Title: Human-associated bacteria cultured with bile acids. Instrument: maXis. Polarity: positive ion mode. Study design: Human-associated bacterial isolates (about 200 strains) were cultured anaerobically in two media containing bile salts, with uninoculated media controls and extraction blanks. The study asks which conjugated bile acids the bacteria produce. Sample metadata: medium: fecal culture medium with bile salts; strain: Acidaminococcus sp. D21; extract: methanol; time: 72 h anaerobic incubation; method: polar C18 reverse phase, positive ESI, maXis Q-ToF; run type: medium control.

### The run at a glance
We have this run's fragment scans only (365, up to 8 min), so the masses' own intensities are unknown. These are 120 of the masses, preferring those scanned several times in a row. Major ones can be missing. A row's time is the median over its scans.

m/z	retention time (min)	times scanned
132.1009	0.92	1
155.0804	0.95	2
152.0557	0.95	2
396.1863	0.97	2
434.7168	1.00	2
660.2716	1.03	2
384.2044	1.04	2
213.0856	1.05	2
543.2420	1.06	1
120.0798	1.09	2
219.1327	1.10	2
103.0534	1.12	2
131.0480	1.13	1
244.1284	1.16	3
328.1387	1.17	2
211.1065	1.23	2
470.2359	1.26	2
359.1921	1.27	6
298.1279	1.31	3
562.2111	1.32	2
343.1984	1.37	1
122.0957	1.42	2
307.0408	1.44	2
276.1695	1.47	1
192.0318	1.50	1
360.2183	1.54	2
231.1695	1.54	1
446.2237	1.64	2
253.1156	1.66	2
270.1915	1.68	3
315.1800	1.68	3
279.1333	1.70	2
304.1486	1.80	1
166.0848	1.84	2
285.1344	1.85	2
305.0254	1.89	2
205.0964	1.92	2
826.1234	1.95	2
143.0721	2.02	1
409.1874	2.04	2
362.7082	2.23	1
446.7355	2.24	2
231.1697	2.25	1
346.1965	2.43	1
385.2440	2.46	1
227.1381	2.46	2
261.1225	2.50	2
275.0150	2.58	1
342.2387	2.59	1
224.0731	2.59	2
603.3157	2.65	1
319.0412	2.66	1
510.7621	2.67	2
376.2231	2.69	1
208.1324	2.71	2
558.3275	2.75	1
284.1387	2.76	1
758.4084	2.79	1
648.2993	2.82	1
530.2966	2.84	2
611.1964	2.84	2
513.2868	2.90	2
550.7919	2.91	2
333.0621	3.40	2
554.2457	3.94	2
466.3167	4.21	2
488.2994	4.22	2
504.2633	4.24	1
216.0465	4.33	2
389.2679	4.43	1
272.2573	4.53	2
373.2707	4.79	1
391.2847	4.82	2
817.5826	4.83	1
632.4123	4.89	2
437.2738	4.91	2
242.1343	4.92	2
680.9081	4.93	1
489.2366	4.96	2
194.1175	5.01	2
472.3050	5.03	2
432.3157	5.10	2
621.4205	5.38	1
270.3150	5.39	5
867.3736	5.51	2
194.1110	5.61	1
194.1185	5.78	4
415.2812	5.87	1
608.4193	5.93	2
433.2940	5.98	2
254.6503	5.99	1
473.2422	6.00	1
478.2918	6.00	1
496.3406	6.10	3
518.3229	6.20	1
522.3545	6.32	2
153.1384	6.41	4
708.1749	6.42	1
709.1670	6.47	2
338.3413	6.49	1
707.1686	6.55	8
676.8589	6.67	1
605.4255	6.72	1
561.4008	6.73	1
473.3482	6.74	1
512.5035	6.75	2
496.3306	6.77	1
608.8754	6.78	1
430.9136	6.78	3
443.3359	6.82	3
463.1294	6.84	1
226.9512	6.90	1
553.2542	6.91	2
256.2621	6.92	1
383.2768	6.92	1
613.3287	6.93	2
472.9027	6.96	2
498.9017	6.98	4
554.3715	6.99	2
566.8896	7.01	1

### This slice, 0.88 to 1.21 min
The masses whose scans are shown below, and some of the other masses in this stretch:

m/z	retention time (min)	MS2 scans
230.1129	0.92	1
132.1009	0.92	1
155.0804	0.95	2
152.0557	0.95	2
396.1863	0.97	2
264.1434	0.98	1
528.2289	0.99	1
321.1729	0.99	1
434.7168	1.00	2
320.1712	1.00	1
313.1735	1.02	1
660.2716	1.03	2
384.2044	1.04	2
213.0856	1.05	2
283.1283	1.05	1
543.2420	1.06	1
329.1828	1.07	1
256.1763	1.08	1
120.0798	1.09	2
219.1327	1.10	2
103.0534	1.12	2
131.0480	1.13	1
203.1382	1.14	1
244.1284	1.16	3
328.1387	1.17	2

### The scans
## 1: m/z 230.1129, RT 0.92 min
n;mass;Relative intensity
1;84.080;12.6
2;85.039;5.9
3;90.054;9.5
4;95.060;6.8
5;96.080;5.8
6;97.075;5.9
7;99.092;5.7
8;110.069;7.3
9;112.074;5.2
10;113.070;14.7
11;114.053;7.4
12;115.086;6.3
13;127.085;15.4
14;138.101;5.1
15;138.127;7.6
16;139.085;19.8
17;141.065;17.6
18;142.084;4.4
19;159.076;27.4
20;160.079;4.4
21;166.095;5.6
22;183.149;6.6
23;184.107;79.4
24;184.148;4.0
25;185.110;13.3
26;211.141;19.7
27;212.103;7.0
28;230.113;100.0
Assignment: Ion formula C9H16N3O4+; adduct and structure open. This ion alone may not settle the call.

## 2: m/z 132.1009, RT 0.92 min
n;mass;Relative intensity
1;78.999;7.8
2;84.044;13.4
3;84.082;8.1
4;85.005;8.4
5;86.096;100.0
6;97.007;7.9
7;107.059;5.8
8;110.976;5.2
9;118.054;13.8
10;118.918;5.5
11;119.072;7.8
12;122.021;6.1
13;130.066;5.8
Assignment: Mass differences fit CH2O2 to 86.096. Fragments with one fitting formula: 86.096 C5H12N+, 84.082 C5H10N+.

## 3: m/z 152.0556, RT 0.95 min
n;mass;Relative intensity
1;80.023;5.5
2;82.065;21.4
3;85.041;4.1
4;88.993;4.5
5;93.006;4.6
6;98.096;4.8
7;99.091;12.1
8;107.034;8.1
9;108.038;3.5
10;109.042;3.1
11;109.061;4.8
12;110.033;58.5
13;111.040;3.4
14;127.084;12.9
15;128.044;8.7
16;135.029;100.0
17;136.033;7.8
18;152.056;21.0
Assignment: Tentative composition C4H10NO5+. Possibly formed in the source.

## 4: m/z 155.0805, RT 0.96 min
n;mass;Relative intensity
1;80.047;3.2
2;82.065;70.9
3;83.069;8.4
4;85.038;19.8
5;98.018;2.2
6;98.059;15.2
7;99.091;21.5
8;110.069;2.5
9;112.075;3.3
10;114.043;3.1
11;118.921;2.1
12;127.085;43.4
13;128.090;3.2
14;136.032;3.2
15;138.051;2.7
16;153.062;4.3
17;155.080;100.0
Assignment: Ion formula C7H11N2O2+; adduct and structure open. This scan alone may not settle the call. (p = 0.93).
Ranked candidates for C7H10N2O2 [M+H]+: Cyclo-prolylglycine, O=C1NCC(=O)N2CCCC12, p=0.19; 3-propan-2-ylidenepiperazine-2,5-dione, CC(C)=C1NC(=O)CNC1=O, p=0.06; 3-prop-2-enylpiperazine-2,5-dione, C=CCC1NC(=O)CNC1=O, p=0.04; something else, p=0.71
Peak assignments: 155.080 precursor; 112.075 C6H10NO+ (HNCO lost); 99.091 C5H11N2+ (C2O2 lost); 98.059 C5H8NO+ (C2H3NO lost); 82.065 C5H8N+ (C2H3NO2 lost)

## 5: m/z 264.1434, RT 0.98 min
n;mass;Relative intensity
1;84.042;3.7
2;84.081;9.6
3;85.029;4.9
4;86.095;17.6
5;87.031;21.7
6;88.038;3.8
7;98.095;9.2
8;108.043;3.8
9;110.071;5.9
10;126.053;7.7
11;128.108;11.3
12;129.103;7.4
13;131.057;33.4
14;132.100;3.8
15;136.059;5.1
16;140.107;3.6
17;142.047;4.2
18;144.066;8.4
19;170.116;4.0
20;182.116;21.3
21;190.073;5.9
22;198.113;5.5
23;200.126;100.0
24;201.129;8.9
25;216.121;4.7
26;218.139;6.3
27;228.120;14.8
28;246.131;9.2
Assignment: Ion formula C11H22NO6+; adduct and structure open. This scan alone may not settle the call.

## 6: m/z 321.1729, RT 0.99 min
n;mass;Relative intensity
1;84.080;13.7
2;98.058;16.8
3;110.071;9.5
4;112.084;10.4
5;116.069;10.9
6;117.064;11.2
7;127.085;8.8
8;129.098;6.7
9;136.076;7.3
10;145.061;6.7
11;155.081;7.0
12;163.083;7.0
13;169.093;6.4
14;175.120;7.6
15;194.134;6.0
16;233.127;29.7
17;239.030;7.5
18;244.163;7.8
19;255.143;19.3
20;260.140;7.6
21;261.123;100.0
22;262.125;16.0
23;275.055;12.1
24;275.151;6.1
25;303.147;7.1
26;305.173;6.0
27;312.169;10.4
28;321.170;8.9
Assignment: Fragments with one fitting formula: 136.076 C8H10NO+, 84.080 C5H10N+.

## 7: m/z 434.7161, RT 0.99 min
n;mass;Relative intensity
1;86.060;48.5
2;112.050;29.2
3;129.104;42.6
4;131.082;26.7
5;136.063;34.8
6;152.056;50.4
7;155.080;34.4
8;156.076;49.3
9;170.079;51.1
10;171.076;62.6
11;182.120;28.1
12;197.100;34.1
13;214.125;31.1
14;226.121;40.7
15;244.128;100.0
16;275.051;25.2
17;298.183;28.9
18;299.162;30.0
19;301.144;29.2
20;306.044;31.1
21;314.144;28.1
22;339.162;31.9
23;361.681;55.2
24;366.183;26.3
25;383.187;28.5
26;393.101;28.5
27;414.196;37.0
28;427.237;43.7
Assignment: Fragments with one fitting formula: 171.076 C7H11N2O3+, 156.076 C6H10N3O2+, 131.082 C5H11N2O2+, 112.050 C4H6N3O+, 86.060 C4H8NO+.

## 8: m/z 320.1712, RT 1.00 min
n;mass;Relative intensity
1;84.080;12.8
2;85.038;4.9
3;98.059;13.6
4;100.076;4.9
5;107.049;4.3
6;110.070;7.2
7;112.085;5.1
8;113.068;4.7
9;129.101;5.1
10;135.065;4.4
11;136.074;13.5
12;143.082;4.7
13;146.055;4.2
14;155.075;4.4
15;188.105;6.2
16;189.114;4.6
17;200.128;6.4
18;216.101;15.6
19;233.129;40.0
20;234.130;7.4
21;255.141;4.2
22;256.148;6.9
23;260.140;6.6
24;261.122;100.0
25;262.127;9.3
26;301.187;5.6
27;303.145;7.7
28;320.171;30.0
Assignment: Tentatively N=C(N)NCCCC1NC(=O)C(Cc2ccc(O)cc2)NC1=O or a related isomer (C15H21N5O3, [M+H]+). (p = 0.66).
Peak assignments: 320.171 precursor; 303.145 C15H19N4O3+ (NH3 lost); 261.122 C14H17N2O3+ (CH5N3 lost); 260.140 C14H18N3O2+ (CH4N2O lost); 233.129 C13H17N2O2+ (C2H5N3O lost); 216.101 C13H14NO2+ (C2H8N4O lost); 200.128 C10H18NO3+ (C5H4N4 lost); 189.114 C10H13N4+ (C5H9NO3 lost); 146.055 C4H8N3O3+ (C11H14N2 lost); 143.082 C6H11N2O2+ (C9H11N3O lost); 136.074 C6H8N4+•; 110.070 C5H8N3+; 107.049 C7H7O+; 100.076 C5H10NO+; 84.080 C5H10N+

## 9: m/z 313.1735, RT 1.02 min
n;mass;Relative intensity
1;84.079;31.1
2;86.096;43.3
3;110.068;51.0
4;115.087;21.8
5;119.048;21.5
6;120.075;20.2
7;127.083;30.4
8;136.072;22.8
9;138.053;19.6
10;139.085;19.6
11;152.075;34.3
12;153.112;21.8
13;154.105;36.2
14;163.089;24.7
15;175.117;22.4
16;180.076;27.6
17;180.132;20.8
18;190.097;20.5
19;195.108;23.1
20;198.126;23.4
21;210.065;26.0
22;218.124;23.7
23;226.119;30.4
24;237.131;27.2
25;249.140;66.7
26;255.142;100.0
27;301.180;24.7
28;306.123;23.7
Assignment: Fragments with one fitting formula: 115.087 C5H11N2O+, 86.096 C5H12N+.

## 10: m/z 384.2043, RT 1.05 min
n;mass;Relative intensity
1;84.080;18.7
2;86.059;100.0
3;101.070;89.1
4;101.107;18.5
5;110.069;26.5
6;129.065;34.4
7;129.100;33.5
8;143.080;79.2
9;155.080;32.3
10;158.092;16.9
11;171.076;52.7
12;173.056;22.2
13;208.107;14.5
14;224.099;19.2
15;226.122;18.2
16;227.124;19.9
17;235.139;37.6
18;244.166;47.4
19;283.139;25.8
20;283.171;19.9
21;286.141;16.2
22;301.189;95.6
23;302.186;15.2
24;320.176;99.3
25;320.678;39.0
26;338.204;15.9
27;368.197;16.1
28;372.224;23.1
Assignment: Fragments with one fitting formula: 171.076 C7H11N2O3+, 158.092 C6H12N3O2+, 129.065 C5H9N2O2+, 101.107 C5H13N2+, 101.070 C4H9N2O+, 84.080 C5H10N+.

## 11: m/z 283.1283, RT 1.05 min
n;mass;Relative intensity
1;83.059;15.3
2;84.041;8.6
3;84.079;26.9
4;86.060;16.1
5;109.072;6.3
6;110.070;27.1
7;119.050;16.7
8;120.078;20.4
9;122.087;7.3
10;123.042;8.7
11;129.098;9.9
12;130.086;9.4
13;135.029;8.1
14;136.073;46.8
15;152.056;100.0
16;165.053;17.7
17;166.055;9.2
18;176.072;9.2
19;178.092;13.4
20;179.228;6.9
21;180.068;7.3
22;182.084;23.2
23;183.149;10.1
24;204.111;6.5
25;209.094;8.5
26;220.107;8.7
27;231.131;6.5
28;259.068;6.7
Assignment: C13H19N2O5+; most likely C13H18N2O5 as [M+H]+. No structure assigned. (p = 0.80). Likely class: Carboxylic acids and derivatives. This scan alone may not settle the call.
Ranked candidates for C13H18N2O5 [M+H]+: Thr-Tyr, CC(O)C(N)C(=O)NC(Cc1ccc(O)cc1)C(=O)O, p=0.17; something else, p=0.83
Peak assignments: 183.149 C10H19N2O+ (C3O4 lost); 182.084 C12H10N2+•; 152.056 C4H10NO5+ (C9H9N lost); 135.029 C4H7O5+ (C9H12N2 lost); 130.086 C6H12NO2+ (C7H7NO3 lost); 119.050 C8H7O+ (C5H12N2O4 lost); 86.060 C4H8NO+ (C9H11NO4 lost)

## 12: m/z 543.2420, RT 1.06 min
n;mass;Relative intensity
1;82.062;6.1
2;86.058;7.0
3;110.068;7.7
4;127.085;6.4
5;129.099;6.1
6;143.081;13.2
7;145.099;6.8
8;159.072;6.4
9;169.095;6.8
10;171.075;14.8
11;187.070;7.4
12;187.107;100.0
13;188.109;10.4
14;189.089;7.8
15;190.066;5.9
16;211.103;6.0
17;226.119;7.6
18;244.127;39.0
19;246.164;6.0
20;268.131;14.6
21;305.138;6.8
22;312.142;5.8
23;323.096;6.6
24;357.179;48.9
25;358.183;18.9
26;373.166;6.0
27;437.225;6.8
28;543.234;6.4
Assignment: C22H35N6O10+; most likely C22H34N6O10 as [M+H]+. No structure assigned. This scan alone may not settle the call. (p = 0.86).
Peak assignments: 543.234 precursor; 305.138 C17H21O5+; 244.127 C8H16N6O3+•; 226.119 C10H16N3O3+; 211.103 C5H15N4O5+; 190.066 C14H8N+; 189.089 C8H9N6+; 187.107 C8H15N2O3+; 171.075 C5H9N5O2+•; 143.081 C6H11N2O2+

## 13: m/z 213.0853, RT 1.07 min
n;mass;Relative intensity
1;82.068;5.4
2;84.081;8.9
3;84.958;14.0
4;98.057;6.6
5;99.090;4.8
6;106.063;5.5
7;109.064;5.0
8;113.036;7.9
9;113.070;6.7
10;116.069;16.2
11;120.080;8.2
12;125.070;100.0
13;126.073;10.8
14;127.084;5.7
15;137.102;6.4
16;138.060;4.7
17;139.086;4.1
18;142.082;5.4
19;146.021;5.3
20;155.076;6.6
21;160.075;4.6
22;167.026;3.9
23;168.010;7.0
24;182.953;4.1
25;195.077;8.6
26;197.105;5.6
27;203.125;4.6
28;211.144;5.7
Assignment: Fragments with one fitting formula: 84.081 C5H10N+.

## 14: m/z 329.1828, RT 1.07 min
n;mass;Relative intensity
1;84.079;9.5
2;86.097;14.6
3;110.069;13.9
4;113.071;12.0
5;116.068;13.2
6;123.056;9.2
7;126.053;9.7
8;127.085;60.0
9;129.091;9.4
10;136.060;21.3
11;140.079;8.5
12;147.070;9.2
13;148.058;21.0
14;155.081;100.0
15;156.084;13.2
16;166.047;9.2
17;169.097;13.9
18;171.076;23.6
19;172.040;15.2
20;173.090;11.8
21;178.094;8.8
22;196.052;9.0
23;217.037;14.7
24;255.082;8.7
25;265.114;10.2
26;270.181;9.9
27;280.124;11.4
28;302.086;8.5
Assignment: C14H25N4O5+; most likely C14H24N4O5 as [M+H]+. No structure assigned. This scan alone may not settle the call. (p = 0.84).
Ranked candidates for C14H24N4O5 [M+H]+: CC(C)C(NC(=O)C1CCCN1C(=O)CN)C(=O)NCC(=O)O (in silico), p=0.14; something else, p=0.86
Peak assignments: 270.181 C13H24N3O3+ (CHNO2 lost); 172.040 C10H6NO2+; 171.076 C7H11N2O3+ (C7H14N2O2 lost); 169.097 C8H13N2O2+ (C6H12N2O3 lost); 155.081 C7H11N2O2+ (C7H14N2O3 lost); 136.060 C4H10NO4+ (C10H15N3O lost); 123.056 C6H7N2O+; 113.071 C5H9N2O+; 86.097 C5H12N+

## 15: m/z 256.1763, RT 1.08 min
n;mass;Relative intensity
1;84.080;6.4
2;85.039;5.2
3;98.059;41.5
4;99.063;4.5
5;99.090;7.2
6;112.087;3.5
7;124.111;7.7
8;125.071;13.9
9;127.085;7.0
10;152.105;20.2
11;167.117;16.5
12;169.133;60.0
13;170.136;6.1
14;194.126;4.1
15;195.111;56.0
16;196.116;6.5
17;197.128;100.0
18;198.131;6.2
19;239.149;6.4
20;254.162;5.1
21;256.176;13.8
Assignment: Tentative composition C11H22N5O2+. (p = 0.67). Likely class: Carboxylic acids and derivatives.
Ranked candidates for C11H21N5O2 [M+H]+: CC(C)C1NC(=O)C(CCCNC(=N)N)NC1=O (in silico), p=0.16; something else, p=0.84
Peak assignments: 256.176 precursor; 239.149 C11H19N4O2+ (NH3 lost); 197.128 C10H17N2O2+ (CH5N3 lost); 195.111 C8H13N5O+•; 169.133 C9H17N2O+ (C2H5N3O lost); 167.117 C9H15N2O+ (C2H7N3O lost); 152.105 C7H12N4+•; 125.071 C6H9N2O+ (C5H13N3O lost); 124.111 C8H14N+ (C3H8N4O2 lost); 85.039 C3H5N2O+ (C8H17N3O lost)

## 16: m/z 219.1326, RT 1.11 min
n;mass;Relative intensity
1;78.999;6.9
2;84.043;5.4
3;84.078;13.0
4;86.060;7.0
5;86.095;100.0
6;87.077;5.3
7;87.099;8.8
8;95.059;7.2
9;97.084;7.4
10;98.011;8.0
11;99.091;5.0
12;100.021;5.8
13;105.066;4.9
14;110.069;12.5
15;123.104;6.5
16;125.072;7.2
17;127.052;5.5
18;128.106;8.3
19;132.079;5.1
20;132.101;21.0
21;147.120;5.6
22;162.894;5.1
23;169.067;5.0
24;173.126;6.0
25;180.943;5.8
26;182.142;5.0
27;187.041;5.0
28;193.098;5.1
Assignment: Ion formula C9H19N2O4+; adduct and structure open. This scan alone may not settle the call.

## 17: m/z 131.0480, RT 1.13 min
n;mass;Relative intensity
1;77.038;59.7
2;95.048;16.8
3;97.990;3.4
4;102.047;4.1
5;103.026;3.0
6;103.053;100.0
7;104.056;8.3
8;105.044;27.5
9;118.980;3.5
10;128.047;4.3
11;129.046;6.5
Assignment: Mass differences fit CO to 103.053. Fragments with one fitting formula: 77.038 C6H5+.

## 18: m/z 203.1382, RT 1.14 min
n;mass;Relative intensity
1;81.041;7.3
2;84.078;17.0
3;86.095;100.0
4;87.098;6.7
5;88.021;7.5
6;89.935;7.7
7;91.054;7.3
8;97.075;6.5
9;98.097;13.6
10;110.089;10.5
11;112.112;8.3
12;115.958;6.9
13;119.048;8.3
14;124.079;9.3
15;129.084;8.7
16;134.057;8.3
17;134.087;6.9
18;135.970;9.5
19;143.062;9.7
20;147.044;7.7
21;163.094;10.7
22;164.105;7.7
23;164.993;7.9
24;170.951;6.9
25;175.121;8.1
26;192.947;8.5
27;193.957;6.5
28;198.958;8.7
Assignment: Ion formula C9H19N2O3+; adduct and structure open. This scan alone may not settle the call. Some main peaks are unassigned, so the spectrum may be mixed.

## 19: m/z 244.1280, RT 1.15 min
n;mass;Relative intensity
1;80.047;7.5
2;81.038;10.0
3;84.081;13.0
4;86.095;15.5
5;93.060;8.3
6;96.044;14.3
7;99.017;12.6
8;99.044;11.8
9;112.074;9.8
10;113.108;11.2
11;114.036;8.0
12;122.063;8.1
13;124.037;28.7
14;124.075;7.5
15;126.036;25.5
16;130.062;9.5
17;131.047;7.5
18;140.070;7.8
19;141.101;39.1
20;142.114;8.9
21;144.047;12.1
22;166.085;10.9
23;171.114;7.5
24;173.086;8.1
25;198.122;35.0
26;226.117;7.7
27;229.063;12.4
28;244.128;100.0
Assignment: Tentative composition C10H18N3O4+. This scan alone may not settle the call.

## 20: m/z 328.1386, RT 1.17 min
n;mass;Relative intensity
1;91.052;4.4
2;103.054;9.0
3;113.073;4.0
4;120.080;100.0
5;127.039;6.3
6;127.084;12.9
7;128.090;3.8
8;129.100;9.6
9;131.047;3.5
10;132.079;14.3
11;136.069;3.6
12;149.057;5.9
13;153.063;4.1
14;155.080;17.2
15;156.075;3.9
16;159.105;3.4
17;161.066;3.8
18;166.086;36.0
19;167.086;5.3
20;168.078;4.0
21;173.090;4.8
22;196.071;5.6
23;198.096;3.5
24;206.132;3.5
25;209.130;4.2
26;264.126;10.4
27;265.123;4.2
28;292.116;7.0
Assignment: C15H22NO7+; most likely C15H21NO7 as [M+H]+. No structure assigned. (p = 0.76).
Peak assignments: 292.116 C15H18NO5+ (2 H2O lost); 167.086 C13H11+; 166.086 C9H12NO2+ (C6H10O5 lost); 127.039 C6H7O3+; 120.080 C8H10N+; 103.054 C8H7+

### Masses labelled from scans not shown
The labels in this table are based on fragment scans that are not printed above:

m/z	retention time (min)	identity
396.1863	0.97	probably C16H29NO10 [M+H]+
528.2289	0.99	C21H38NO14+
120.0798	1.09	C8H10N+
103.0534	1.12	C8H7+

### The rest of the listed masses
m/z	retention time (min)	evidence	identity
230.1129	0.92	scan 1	probably C9H16N3O4+
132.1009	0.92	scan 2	unlabelled
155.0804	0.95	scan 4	probably C7H11N2O2+
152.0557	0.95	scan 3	tentatively C4H10NO5+
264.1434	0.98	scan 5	probably C11H22NO6+
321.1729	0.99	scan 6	unlabelled
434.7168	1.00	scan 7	unlabelled
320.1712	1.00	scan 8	tentatively N=C(N)NCCCC1NC(=O)C(Cc2ccc(O)cc2)NC1=O or an isomer, C15H21N5O3 [M+H]+
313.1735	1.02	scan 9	unlabelled
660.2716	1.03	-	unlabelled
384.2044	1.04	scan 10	unlabelled
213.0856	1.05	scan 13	unlabelled
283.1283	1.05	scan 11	probably C13H18N2O5 [M+H]+
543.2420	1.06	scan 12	probably C22H34N6O10 [M+H]+
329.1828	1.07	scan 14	probably C14H24N4O5 [M+H]+
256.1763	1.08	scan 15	tentatively C11H22N5O2+
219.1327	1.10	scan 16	probably C9H19N2O4+
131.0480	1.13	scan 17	unlabelled
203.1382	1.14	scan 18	probably C9H19N2O3+ (the spectrum may be mixed)
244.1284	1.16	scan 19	tentatively C10H18N3O4+
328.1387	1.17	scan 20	probably C15H21NO7 [M+H]+